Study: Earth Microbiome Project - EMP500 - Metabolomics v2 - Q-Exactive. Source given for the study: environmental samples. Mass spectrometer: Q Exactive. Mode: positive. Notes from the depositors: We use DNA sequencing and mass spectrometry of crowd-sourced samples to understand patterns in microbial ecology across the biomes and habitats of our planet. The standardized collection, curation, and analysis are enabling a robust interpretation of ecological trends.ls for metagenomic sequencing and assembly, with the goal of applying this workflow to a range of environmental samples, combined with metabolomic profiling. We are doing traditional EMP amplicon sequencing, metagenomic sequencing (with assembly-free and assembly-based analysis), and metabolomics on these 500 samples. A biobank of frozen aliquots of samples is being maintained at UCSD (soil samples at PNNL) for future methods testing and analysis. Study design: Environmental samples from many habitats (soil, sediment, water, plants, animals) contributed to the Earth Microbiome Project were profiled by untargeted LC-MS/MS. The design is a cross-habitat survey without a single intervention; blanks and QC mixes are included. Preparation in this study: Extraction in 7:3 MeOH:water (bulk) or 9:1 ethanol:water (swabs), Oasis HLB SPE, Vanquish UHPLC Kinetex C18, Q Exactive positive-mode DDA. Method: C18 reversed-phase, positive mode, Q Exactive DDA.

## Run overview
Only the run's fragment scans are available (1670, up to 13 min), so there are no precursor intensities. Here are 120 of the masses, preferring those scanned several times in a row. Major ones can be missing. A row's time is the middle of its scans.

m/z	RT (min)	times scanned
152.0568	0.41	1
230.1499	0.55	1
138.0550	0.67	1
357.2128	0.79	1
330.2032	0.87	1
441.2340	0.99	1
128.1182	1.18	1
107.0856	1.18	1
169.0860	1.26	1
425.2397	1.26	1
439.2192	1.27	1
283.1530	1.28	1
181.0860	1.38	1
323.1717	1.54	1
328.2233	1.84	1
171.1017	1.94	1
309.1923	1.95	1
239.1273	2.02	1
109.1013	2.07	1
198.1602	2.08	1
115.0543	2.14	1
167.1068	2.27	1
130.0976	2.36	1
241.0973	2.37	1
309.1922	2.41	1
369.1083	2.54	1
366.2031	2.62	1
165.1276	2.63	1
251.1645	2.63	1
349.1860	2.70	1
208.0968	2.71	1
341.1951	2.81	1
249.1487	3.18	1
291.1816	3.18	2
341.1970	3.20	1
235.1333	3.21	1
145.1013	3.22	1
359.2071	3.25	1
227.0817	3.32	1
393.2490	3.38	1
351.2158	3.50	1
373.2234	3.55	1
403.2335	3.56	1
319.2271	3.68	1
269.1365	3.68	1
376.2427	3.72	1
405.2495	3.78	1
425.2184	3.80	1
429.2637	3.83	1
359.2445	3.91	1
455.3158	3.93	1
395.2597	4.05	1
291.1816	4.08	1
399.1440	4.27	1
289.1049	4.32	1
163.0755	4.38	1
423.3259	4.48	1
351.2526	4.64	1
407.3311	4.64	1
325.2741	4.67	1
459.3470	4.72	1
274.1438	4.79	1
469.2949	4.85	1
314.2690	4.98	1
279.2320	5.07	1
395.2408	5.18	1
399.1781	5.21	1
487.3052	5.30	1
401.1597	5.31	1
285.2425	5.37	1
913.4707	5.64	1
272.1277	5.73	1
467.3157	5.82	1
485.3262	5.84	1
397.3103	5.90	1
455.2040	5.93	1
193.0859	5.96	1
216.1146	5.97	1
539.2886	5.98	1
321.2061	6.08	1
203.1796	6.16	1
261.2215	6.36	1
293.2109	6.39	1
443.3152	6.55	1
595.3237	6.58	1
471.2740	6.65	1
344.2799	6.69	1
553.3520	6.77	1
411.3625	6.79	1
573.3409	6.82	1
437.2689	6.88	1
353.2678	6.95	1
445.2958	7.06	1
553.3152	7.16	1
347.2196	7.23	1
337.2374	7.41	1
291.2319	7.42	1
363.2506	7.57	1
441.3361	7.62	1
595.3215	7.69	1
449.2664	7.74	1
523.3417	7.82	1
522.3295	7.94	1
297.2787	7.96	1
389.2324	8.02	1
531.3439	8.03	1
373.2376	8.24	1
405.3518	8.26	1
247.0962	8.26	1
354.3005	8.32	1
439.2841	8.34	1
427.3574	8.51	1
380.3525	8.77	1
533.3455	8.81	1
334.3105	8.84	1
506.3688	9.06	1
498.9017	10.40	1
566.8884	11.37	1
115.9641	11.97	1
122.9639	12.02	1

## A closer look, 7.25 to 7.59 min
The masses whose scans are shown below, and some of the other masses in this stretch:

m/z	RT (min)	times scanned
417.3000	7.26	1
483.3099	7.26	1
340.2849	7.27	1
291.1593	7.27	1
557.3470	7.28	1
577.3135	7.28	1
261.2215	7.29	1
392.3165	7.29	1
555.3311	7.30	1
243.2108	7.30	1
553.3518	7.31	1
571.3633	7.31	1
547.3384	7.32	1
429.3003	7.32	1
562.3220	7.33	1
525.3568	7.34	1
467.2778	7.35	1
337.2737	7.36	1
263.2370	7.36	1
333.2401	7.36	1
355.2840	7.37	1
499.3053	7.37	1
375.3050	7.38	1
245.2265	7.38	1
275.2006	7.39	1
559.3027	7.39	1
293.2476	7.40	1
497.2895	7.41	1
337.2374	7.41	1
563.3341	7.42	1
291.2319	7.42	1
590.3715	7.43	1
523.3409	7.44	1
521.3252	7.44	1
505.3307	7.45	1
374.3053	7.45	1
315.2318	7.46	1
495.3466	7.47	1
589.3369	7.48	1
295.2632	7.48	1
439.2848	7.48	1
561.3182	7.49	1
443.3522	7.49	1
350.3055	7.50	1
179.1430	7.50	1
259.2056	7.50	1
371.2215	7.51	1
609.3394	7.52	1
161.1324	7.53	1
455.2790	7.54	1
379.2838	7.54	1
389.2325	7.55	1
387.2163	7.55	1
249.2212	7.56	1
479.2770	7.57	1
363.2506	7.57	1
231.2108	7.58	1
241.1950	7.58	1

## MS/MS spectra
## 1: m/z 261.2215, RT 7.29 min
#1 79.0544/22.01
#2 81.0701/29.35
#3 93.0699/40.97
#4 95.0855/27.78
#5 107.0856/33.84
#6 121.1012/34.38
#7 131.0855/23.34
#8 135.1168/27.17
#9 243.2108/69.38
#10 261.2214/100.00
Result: A weak lead: FA 18:3, C18H30O2, [M+H-H2O]+.
Peak formulas, by exact mass:
- m/z 261.2214 C18H29O+ (precursor)
- m/z 243.2108 C18H27+ loss of H2O
- m/z 131.0855 C10H11+
- m/z 107.0856 C8H11+
- m/z 95.0855 C7H11+
- m/z 93.0699 C7H9+
- m/z 81.0701 C6H9+
- m/z 79.0544 C6H7+

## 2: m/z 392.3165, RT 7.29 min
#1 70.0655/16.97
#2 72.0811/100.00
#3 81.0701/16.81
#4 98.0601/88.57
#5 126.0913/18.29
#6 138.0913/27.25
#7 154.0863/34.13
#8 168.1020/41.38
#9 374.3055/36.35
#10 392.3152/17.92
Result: The ion is C24H42NO3+.
Peak formulas, by exact mass:
- m/z 392.3152 C24H42NO3+ (precursor)
- m/z 374.3055 C24H40NO2+ loss of H2O
- m/z 168.1020 C9H14NO2+
- m/z 154.0863 C8H12NO2+
- m/z 138.0913 C8H12NO+
- m/z 126.0913 C7H12NO+
- m/z 98.0601 C5H8NO+
- m/z 81.0701 C6H9+
- m/z 72.0811 C4H10N+
- m/z 70.0655 C4H8N+

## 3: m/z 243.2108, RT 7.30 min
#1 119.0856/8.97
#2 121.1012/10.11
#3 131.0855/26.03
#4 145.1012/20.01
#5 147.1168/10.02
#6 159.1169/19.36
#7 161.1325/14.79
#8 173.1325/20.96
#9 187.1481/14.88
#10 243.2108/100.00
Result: Elutes with scan 1, and together they fit one molecule, C18H30O2, as [M+H-H2O]+ there and [M+H-2H2O]+ here. The ion is then C18H27+.
Peak formulas, by exact mass:
- m/z 243.2108 C18H27+ (precursor)
- m/z 187.1481 C14H19+ loss of C4H8
- m/z 173.1325 C13H17+ loss of C5H10
- m/z 161.1325 C12H17+ loss of C6H10
- m/z 159.1169 C12H15+ loss of C6H12
- m/z 145.1012 C11H13+ loss of C7H14
- m/z 131.0855 C10H11+
- m/z 119.0856 C9H11+

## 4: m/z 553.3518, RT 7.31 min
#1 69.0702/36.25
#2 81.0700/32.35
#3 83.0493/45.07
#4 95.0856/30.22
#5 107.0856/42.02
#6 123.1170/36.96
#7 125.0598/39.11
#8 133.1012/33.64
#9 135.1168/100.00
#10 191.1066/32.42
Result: Ion formula probably C32H50NaO6+. Another ion of the same compound would help confirm this.
Peak formulas, by exact mass:
- m/z 191.1066 C12H15O2+
- m/z 125.0598 C7H9O2+
- m/z 107.0856 C8H11+
- m/z 95.0856 C7H11+
- m/z 83.0493 C5H7O+
- m/z 81.0700 C6H9+
- m/z 69.0702 C5H9+

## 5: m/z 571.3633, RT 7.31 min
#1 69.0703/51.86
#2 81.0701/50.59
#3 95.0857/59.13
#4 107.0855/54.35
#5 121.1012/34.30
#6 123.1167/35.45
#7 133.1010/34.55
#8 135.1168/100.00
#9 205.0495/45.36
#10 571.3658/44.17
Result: The ion is C34H51O7+.
Peak formulas, by exact mass:
- m/z 571.3658 C34H51O7+ (precursor)
- m/z 205.0495 C11H9O4+
- m/z 107.0855 C8H11+
- m/z 95.0857 C7H11+
- m/z 81.0701 C6H9+
- m/z 69.0703 C5H9+

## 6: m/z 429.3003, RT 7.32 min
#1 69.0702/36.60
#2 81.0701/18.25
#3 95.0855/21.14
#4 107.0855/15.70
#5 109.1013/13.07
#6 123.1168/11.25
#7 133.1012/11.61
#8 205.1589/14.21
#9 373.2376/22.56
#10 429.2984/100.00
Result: The ion is C27H41O4+.
Peak formulas, by exact mass:
- m/z 429.2984 C27H41O4+ (precursor)
- m/z 373.2376 C23H33O4+ loss of C4H8
- m/z 205.1589 C14H21O+
- m/z 109.1013 C8H13+
- m/z 107.0855 C8H11+
- m/z 95.0855 C7H11+
- m/z 81.0701 C6H9+
- m/z 69.0702 C5H9+

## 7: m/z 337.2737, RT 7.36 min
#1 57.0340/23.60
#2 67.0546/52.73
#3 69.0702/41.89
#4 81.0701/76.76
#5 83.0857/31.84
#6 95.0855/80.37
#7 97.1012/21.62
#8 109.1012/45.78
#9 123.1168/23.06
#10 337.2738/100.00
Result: The ion is C21H37O3+.
Peak formulas, by exact mass:
- m/z 337.2738 C21H37O3+ (precursor)
- m/z 109.1012 C8H13+
- m/z 97.1012 C7H13+
- m/z 95.0855 C7H11+
- m/z 83.0857 C6H11+
- m/z 81.0701 C6H9+
- m/z 69.0702 C5H9+
- m/z 67.0546 C5H7+
- m/z 57.0340 C3H5O+

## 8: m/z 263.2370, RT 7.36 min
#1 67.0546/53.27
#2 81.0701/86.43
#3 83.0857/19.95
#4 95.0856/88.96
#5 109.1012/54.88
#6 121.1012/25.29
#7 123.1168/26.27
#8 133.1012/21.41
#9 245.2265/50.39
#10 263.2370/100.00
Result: The ion is C18H31O+.
Peak formulas, by exact mass:
- m/z 263.2370 C18H31O+ (precursor)
- m/z 245.2265 C18H29+ loss of H2O
- m/z 109.1012 C8H13+
- m/z 95.0856 C7H11+
- m/z 83.0857 C6H11+
- m/z 81.0701 C6H9+
- m/z 67.0546 C5H7+

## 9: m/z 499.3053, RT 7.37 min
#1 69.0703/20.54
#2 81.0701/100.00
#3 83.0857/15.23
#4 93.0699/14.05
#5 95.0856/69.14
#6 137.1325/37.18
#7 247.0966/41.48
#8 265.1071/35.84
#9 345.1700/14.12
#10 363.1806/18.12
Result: The ion is C30H43O6+.
Peak formulas, by exact mass:
- m/z 363.1806 C20H27O6+
- m/z 345.1700 C20H25O5+
- m/z 265.1071 C14H17O5+
- m/z 247.0966 C14H15O4+
- m/z 137.1325 C10H17+
- m/z 95.0856 C7H11+
- m/z 93.0699 C7H9+
- m/z 83.0857 C6H11+
- m/z 81.0701 C6H9+
- m/z 69.0703 C5H9+

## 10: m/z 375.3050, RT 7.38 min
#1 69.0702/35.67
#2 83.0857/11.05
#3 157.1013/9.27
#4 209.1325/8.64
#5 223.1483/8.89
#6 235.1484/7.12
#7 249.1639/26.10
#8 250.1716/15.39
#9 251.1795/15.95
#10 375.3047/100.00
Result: The ion is C28H39+.
Peak formulas, by exact mass:
- m/z 375.3047 C28H39+ (precursor)
- m/z 251.1795 C19H23+
- m/z 250.1716 C19H22+•
- m/z 249.1639 C19H21+
- m/z 235.1484 C18H19+
- m/z 223.1483 C17H19+
- m/z 209.1325 C16H17+
- m/z 157.1013 C12H13+
- m/z 83.0857 C6H11+
- m/z 69.0702 C5H9+

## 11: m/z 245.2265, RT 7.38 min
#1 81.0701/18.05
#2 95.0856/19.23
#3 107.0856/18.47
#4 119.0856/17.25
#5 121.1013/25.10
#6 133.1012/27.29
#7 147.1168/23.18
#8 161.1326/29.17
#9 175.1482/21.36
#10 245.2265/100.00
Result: The ion is C18H29+.
Peak formulas, by exact mass:
- m/z 245.2265 C18H29+ (precursor)
- m/z 175.1482 C13H19+ loss of C5H10
- m/z 161.1326 C12H17+ loss of C6H12
- m/z 119.0856 C9H11+
- m/z 107.0856 C8H11+
- m/z 95.0856 C7H11+
- m/z 81.0701 C6H9+

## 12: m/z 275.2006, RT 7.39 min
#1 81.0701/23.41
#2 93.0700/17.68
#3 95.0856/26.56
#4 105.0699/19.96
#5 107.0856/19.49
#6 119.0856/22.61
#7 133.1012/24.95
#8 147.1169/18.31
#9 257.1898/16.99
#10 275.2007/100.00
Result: The ion is C18H27O2+. Class: Fatty Acyls.
Peak formulas, by exact mass:
- m/z 275.2007 C18H27O2+ (precursor)
- m/z 257.1898 C18H25O+ loss of H2O
- m/z 119.0856 C9H11+
- m/z 107.0856 C8H11+
- m/z 105.0699 C8H9+
- m/z 95.0856 C7H11+
- m/z 93.0700 C7H9+
- m/z 81.0701 C6H9+

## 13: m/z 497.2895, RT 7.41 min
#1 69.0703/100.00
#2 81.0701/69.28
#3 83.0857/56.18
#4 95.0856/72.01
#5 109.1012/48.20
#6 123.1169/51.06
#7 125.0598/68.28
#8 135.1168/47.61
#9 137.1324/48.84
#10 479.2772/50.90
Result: Ion formula probably C30H41O6+.
Peak formulas, by exact mass:
- m/z 137.1324 C10H17+
- m/z 125.0598 C7H9O2+
- m/z 109.1012 C8H13+
- m/z 95.0856 C7H11+
- m/z 83.0857 C6H11+
- m/z 81.0701 C6H9+
- m/z 69.0703 C5H9+

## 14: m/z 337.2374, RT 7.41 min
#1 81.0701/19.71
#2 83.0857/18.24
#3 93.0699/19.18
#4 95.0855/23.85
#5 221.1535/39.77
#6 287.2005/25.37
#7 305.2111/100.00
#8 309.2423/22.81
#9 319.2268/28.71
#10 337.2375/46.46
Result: The ion is C20H33O4+.
Peak formulas, by exact mass:
- m/z 337.2375 C20H33O4+ (precursor)
- m/z 319.2268 C20H31O3+ loss of H2O
- m/z 309.2423 C19H33O3+ loss of CO
- m/z 305.2111 C19H29O3+ loss of CH4O
- m/z 287.2005 C19H27O2+
- m/z 221.1535 C14H21O2+
- m/z 95.0855 C7H11+
- m/z 93.0699 C7H9+
- m/z 83.0857 C6H11+
- m/z 81.0701 C6H9+

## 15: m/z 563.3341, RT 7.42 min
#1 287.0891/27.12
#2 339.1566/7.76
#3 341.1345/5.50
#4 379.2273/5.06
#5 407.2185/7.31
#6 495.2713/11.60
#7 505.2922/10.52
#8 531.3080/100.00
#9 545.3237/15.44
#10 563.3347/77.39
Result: Ion formula probably C33H48NaO6+.
Peak formulas, by exact mass:
- m/z 563.3347 C33H48NaO6+ (precursor)
- m/z 545.3237 C33H46NaO5+ loss of H2O
- m/z 531.3080 C32H44NaO5+ loss of CH4O
- m/z 505.2922 C30H42NaO5+ loss of C3H6O
- m/z 495.2713 C28H40NaO6+ loss of C5H8
- m/z 407.2185 C24H32NaO4+
- m/z 379.2273 C25H31O3+
- m/z 339.1566 C19H24NaO4+
- m/z 287.0891 C14H16NaO5+

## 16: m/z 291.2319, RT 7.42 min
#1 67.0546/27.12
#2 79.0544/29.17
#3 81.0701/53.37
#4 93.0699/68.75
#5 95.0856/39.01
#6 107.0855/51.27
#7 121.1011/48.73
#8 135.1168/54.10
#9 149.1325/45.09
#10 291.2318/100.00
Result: The ion is C19H31O2+. Class: Fatty Acyls.
Peak formulas, by exact mass:
- m/z 291.2318 C19H31O2+ (precursor)
- m/z 149.1325 C11H17+
- m/z 107.0855 C8H11+
- m/z 95.0856 C7H11+
- m/z 93.0699 C7H9+
- m/z 81.0701 C6H9+
- m/z 79.0544 C6H7+
- m/z 67.0546 C5H7+

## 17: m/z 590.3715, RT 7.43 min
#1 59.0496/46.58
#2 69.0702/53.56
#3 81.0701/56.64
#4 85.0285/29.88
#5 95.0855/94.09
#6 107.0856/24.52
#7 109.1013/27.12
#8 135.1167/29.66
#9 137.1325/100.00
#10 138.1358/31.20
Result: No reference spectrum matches. No confident formula. Small ions: 137.1325 C10H17+, 109.1013 C8H13+, 107.0856 C8H11+, 95.0855 C7H11+, 85.0285 C4H5O2+, 81.0701 C6H9+, 69.0702 C5H9+, 59.0496 C3H7O+.

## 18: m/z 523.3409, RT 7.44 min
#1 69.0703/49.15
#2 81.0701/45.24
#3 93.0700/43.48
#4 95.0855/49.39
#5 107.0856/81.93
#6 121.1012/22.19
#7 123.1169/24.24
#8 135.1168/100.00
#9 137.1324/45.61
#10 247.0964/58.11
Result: Ion formula probably C33H47O5+.
Peak formulas, by exact mass:
- m/z 247.0964 C14H15O4+
- m/z 137.1324 C10H17+
- m/z 107.0856 C8H11+
- m/z 95.0855 C7H11+
- m/z 93.0700 C7H9+
- m/z 81.0701 C6H9+
- m/z 69.0703 C5H9+

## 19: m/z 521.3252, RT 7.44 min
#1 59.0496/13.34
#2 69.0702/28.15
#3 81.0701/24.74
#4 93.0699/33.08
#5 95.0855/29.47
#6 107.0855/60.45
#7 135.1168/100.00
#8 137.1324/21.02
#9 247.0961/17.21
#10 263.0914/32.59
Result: Ion formula probably C31H46NaO5+. Another ion of the same compound would help confirm this.
Peak formulas, by exact mass:
- m/z 263.0914 C14H15O5+
- m/z 247.0961 C14H15O4+
- m/z 137.1324 C10H17+
- m/z 107.0855 C8H11+
- m/z 95.0855 C7H11+
- m/z 93.0699 C7H9+
- m/z 81.0701 C6H9+
- m/z 69.0702 C5H9+
- m/z 59.0496 C3H7O+

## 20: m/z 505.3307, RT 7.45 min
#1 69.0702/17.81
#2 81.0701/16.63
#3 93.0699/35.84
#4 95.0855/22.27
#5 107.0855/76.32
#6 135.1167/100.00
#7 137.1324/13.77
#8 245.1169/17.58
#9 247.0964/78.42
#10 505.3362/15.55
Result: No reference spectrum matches. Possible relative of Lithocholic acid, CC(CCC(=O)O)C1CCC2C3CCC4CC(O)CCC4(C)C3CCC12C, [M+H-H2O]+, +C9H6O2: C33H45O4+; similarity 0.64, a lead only. Tentative formulas, best first: C33H45O4+, score 0.90. Assuming C33H45O4+: fragments: 247.0964 C14H15O4+, 245.1169 C15H17O3+, 137.1324 C10H17+, 107.0855 C8H11+, 95.0855 C7H11+, 93.0699 C7H9+, 81.0701 C6H9+, 69.0702 C5H9+.

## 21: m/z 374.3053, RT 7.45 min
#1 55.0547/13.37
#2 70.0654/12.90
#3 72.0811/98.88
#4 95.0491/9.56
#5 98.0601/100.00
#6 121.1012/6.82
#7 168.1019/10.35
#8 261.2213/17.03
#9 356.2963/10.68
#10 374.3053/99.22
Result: The ion is C24H40NO2+.
Peak formulas, by exact mass:
- m/z 374.3053 C24H40NO2+ (precursor)
- m/z 261.2213 C18H29O+
- m/z 168.1019 C9H14NO2+
- m/z 98.0601 C5H8NO+
- m/z 95.0491 C6H7O+
- m/z 72.0811 C4H10N+
- m/z 70.0654 C4H8N+
- m/z 55.0547 C4H7+

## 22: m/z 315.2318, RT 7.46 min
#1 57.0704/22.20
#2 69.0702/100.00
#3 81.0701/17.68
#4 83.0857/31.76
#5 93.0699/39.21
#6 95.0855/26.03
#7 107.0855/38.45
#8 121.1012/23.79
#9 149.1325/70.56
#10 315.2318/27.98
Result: The ion is C21H31O2+.
Peak formulas, by exact mass:
- m/z 315.2318 C21H31O2+ (precursor)
- m/z 149.1325 C11H17+
- m/z 107.0855 C8H11+
- m/z 95.0855 C7H11+
- m/z 93.0699 C7H9+
- m/z 83.0857 C6H11+
- m/z 81.0701 C6H9+
- m/z 69.0702 C5H9+
- m/z 57.0704 C4H9+

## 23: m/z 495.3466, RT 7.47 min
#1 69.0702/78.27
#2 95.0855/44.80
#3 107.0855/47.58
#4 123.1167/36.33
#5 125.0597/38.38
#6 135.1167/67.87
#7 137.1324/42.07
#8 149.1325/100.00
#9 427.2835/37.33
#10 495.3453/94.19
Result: The ion is C32H47O4+. Class: Prenol lipids.
Peak formulas, by exact mass:
- m/z 495.3453 C32H47O4+ (precursor)
- m/z 427.2835 C27H39O4+ loss of C5H8
- m/z 149.1325 C11H17+
- m/z 137.1324 C10H17+
- m/z 125.0597 C7H9O2+
- m/z 107.0855 C8H11+
- m/z 95.0855 C7H11+
- m/z 69.0702 C5H9+

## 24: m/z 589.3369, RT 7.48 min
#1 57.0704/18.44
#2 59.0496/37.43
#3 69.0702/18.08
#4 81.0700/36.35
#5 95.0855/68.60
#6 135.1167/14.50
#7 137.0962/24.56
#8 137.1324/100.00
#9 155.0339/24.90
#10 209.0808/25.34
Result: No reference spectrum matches. Tentative formulas, best first: C33H49O9+, score 0.83. The first would be C33H48O9 as [M+H]+. Assuming C33H49O9+: assigned product ions: 209.0808 C11H13O4+, 155.0339 C7H7O4+, 137.1324 C10H17+, 137.0962 C9H13O+, 95.0855 C7H11+, 81.0700 C6H9+, 69.0702 C5H9+, 59.0496 C3H7O+, 57.0704 C4H9+.

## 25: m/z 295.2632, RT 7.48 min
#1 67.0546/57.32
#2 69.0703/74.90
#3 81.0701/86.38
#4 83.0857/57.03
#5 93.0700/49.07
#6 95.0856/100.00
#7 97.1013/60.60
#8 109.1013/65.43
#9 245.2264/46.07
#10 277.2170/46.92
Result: The ion is C19H35O2+.
Peak formulas, by exact mass:
- m/z 245.2264 C18H29+
- m/z 109.1013 C8H13+
- m/z 97.1013 C7H13+
- m/z 95.0856 C7H11+
- m/z 93.0700 C7H9+
- m/z 83.0857 C6H11+
- m/z 81.0701 C6H9+
- m/z 69.0703 C5H9+
- m/z 67.0546 C5H7+

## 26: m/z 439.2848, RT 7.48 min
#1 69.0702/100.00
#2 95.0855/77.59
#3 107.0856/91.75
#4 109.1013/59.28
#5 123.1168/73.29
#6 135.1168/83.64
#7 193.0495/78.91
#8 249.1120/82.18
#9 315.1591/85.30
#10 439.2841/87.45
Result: Ion formula probably C28H39O4+.
Peak formulas, by exact mass:
- m/z 439.2841 C28H39O4+ (precursor)
- m/z 315.1591 C19H23O4+
- m/z 249.1120 C14H17O4+
- m/z 193.0495 C10H9O4+
- m/z 109.1013 C8H13+
- m/z 107.0856 C8H11+
- m/z 95.0855 C7H11+
- m/z 69.0702 C5H9+

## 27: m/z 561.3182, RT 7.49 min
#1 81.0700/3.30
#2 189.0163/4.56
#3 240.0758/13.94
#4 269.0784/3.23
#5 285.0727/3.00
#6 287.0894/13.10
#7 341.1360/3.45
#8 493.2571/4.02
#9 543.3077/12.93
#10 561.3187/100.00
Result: Ion formula probably C26H51NaO9P+.
Peak formulas, by exact mass:
- m/z 561.3187 C26H51NaO9P+ (precursor)
- m/z 341.1360 C13H26O8P+
- m/z 81.0700 C6H9+

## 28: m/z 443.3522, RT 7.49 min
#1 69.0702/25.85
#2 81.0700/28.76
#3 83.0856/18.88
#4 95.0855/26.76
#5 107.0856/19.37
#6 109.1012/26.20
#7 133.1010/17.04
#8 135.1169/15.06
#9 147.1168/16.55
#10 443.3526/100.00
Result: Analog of Ergosterol peroxide (CC(C)C(C)C=CC(C)C1CCC2C1(C)CCC1C23C=CC2(CC(O)CCC12C)OO3); mass difference +14.0157, +CH2. Formula C29H46O3, [M+H]+. Probably one more CH2 (methylated form or homolog); the site is not known. Treat the relationship as a lead only.
Peak formulas, by exact mass:
- m/z 443.3526 C29H47O3+ (precursor)
- m/z 109.1012 C8H13+
- m/z 107.0856 C8H11+
- m/z 95.0855 C7H11+
- m/z 83.0856 C6H11+
- m/z 81.0700 C6H9+
- m/z 69.0702 C5H9+

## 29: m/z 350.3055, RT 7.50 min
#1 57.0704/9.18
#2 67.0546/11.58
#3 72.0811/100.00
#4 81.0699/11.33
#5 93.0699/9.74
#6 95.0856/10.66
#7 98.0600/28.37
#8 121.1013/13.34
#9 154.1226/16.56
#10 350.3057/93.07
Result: Likely formula C22H39NO2 ([M+H]+, ion C22H40NO2+).
Peak formulas, by exact mass:
- m/z 350.3057 C22H40NO2+ (precursor)
- m/z 154.1226 C9H16NO+
- m/z 98.0600 C5H8NO+
- m/z 95.0856 C7H11+
- m/z 93.0699 C7H9+
- m/z 81.0699 C6H9+
- m/z 72.0811 C4H10N+
- m/z 67.0546 C5H7+
- m/z 57.0704 C4H9+

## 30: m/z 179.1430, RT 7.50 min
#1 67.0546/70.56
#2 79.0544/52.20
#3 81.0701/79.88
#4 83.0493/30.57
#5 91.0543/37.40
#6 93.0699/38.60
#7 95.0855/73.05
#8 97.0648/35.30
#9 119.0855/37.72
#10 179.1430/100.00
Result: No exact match. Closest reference: FA 18:2 ([M+H-H2O]+ 263.2369), shifted by -84.0939 (-C6H12). That gives C12H19O+.
Peak formulas, by exact mass:
- m/z 179.1430 C12H19O+ (precursor)
- m/z 119.0855 C9H11+ loss of C3H8O
- m/z 97.0648 C6H9O+ loss of C6H10
- m/z 95.0855 C7H11+ loss of C5H8O
- m/z 93.0699 C7H9+ loss of C5H10O
- m/z 91.0543 C7H7+ loss of C5H12O
- m/z 83.0493 C5H7O+ loss of C7H12
- m/z 81.0701 C6H9+ loss of C6H10O
- m/z 79.0544 C6H7+
- m/z 67.0546 C5H7+

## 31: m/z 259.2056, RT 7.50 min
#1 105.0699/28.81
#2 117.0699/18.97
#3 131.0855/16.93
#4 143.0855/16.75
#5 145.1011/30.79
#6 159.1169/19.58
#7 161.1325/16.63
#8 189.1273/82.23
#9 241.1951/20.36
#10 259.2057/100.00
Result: The ion is C18H27O+. Class: Fatty Acyls.
Peak formulas, by exact mass:
- m/z 259.2057 C18H27O+ (precursor)
- m/z 241.1951 C18H25+ loss of H2O
- m/z 189.1273 C13H17O+ loss of C5H10
- m/z 161.1325 C12H17+ loss of C6H10O
- m/z 159.1169 C12H15+
- m/z 145.1011 C11H13+
- m/z 143.0855 C11H11+
- m/z 131.0855 C10H11+
- m/z 117.0699 C9H9+
- m/z 105.0699 C8H9+

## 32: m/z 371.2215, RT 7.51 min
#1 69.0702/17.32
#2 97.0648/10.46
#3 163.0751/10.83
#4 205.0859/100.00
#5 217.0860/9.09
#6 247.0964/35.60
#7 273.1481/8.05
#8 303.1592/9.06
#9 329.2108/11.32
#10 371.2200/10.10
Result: The ion is C23H31O4+.
Peak formulas, by exact mass:
- m/z 371.2200 C23H31O4+ (precursor)
- m/z 329.2108 C21H29O3+ loss of C2H2O
- m/z 303.1592 C18H23O4+ loss of C5H8
- m/z 273.1481 C17H21O3+ loss of C6H10O
- m/z 247.0964 C14H15O4+
- m/z 217.0860 C13H13O3+
- m/z 205.0859 C12H13O3+
- m/z 163.0751 C10H11O2+
- m/z 97.0648 C6H9O+
- m/z 69.0702 C5H9+

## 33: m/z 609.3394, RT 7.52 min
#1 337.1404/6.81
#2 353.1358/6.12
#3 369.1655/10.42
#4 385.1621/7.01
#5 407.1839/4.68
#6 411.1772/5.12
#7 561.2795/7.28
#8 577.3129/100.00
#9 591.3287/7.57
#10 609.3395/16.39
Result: Likely formula C34H50O8 ([M+Na]+, ion C34H50NaO8+).
Peak formulas, by exact mass:
- m/z 609.3395 C34H50NaO8+ (precursor)
- m/z 591.3287 C34H48NaO7+ loss of H2O
- m/z 577.3129 C33H46NaO7+ loss of CH4O
- m/z 411.1772 C22H28NaO6+
- m/z 407.1839 C23H28NaO5+
- m/z 385.1621 C20H26NaO6+
- m/z 353.1358 C19H22NaO5+
- m/z 337.1404 C19H22NaO4+

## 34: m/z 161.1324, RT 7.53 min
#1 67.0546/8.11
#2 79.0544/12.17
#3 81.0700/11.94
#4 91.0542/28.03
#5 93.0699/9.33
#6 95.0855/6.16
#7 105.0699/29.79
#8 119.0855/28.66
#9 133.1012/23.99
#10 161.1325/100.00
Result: The ion is C12H17+.
Peak formulas, by exact mass:
- m/z 161.1325 C12H17+ (precursor)
- m/z 119.0855 C9H11+ loss of C3H6
- m/z 105.0699 C8H9+ loss of C4H8
- m/z 95.0855 C7H11+ loss of C5H6
- m/z 93.0699 C7H9+ loss of C5H8
- m/z 91.0542 C7H7+ loss of C5H10
- m/z 81.0700 C6H9+ loss of C6H8
- m/z 79.0544 C6H7+ loss of C6H10
- m/z 67.0546 C5H7+ loss of C7H10

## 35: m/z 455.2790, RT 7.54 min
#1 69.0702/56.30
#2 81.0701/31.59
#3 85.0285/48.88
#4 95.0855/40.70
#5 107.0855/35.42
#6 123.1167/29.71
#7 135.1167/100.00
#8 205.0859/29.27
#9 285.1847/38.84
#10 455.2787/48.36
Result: The ion is C28H39O5+. Another ion of the same compound would help confirm this.
Peak formulas, by exact mass:
- m/z 455.2787 C28H39O5+ (precursor)
- m/z 285.1847 C19H25O2+
- m/z 205.0859 C12H13O3+
- m/z 107.0855 C8H11+
- m/z 95.0855 C7H11+
- m/z 85.0285 C4H5O2+
- m/z 81.0701 C6H9+
- m/z 69.0702 C5H9+

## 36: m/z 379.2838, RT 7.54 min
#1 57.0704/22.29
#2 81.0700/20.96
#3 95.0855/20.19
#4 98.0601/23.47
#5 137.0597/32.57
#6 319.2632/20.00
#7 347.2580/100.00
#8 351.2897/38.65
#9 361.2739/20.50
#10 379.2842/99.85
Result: The ion is C23H39O4+.
Peak formulas, by exact mass:
- m/z 379.2842 C23H39O4+ (precursor)
- m/z 361.2739 C23H37O3+ loss of H2O
- m/z 351.2897 C22H39O3+ loss of CO
- m/z 347.2580 C22H35O3+ loss of CH4O
- m/z 319.2632 C21H35O2+ loss of C2H4O2
- m/z 137.0597 C8H9O2+
- m/z 95.0855 C7H11+
- m/z 81.0700 C6H9+
- m/z 57.0704 C4H9+

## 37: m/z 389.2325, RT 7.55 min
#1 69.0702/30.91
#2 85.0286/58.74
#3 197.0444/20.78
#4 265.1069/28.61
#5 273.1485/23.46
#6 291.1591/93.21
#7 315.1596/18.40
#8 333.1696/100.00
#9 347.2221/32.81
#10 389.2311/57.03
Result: The ion is C23H33O5+.
Peak formulas, by exact mass:
- m/z 389.2311 C23H33O5+ (precursor)
- m/z 347.2221 C21H31O4+ loss of C2H2O
- m/z 333.1696 C19H25O5+ loss of C4H8
- m/z 315.1596 C19H23O4+ loss of C4H10O
- m/z 291.1591 C17H23O4+ loss of C6H10O
- m/z 273.1485 C17H21O3+
- m/z 265.1069 C14H17O5+
- m/z 197.0444 C9H9O5+
- m/z 85.0286 C4H5O2+
- m/z 69.0702 C5H9+

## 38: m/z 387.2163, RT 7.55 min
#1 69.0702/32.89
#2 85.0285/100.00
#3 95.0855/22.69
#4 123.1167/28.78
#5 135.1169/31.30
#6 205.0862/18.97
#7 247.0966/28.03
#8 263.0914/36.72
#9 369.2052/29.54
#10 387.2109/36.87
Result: The ion is C23H31O5+.
Peak formulas, by exact mass:
- m/z 369.2052 C23H29O4+ loss of H2O
- m/z 263.0914 C14H15O5+
- m/z 247.0966 C14H15O4+
- m/z 205.0862 C12H13O3+
- m/z 95.0855 C7H11+
- m/z 85.0285 C4H5O2+
- m/z 69.0702 C5H9+

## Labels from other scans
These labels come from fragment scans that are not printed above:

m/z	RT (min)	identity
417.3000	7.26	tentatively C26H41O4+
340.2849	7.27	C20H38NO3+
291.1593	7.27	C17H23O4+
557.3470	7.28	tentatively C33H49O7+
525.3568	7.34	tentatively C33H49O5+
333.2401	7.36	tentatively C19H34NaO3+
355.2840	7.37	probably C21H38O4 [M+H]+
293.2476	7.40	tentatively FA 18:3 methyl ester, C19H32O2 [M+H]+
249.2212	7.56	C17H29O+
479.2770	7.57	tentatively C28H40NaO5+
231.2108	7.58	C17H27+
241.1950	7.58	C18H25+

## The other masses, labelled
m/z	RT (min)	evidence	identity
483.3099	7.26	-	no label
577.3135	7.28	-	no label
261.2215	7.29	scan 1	tentatively FA 18:3, C18H30O2 [M+H-H2O]+
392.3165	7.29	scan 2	C24H42NO3+
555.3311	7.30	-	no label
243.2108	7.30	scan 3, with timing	probably [M+H-2H2O]+ of the molecule that gives 261.2215 (tentatively FA 18:3)
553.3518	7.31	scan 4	tentatively C32H50NaO6+
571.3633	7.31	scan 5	C34H51O7+
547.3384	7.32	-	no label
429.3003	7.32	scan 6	C27H41O4+
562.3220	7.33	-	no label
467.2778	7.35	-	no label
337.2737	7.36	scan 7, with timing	probably [M+H-H2O]+ of the molecule that gives 355.2840 (C21H38O4)
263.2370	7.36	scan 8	C18H31O+
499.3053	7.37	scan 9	C30H43O6+
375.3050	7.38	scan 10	C28H39+
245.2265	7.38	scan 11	C18H29+
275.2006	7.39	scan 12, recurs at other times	C18H27O2+ (perhaps background, or a peak's tail)
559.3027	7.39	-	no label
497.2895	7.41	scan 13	tentatively C30H41O6+
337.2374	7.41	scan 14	C20H33O4+
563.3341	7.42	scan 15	tentatively C33H48NaO6+
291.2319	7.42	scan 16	C19H31O2+
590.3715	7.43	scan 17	no label
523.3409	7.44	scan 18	tentatively C33H47O5+
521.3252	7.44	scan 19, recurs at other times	tentatively C31H46NaO5+ (perhaps background, or a peak's tail)
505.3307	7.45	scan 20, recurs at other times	no label (perhaps background, or a peak's tail)
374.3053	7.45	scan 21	C24H40NO2+
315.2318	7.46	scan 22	C21H31O2+
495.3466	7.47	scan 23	C32H47O4+
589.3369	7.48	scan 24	no label
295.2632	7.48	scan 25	C19H35O2+
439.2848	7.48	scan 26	tentatively C28H39O4+
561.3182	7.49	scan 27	tentatively C26H51NaO9P+
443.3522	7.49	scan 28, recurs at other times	probably C29H46O3 [M+H]+ (perhaps background, or a peak's tail)
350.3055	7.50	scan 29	probably C22H39NO2 [M+H]+
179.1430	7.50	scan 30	C12H19O+
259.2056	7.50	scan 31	C18H27O+
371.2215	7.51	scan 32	C23H31O4+
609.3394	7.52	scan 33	probably C34H50O8 [M+Na]+
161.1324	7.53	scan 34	C12H17+
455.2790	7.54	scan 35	probably C28H39O5+
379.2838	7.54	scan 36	C23H39O4+
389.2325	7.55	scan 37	C23H33O5+
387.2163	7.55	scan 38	C23H31O5+
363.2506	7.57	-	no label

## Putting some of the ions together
- At 7.29 min, 2 masses probably come from one molecule, tentatively FA 18:3 (C18H30O2): 261.2215 [M+H-H2O]+ and 243.2108 [M+H-2H2O]+.
- At 7.37 min, 2 masses probably come from one molecule, C21H38O4: 355.2840 [M+H]+ and 337.2737 [M+H-H2O]+.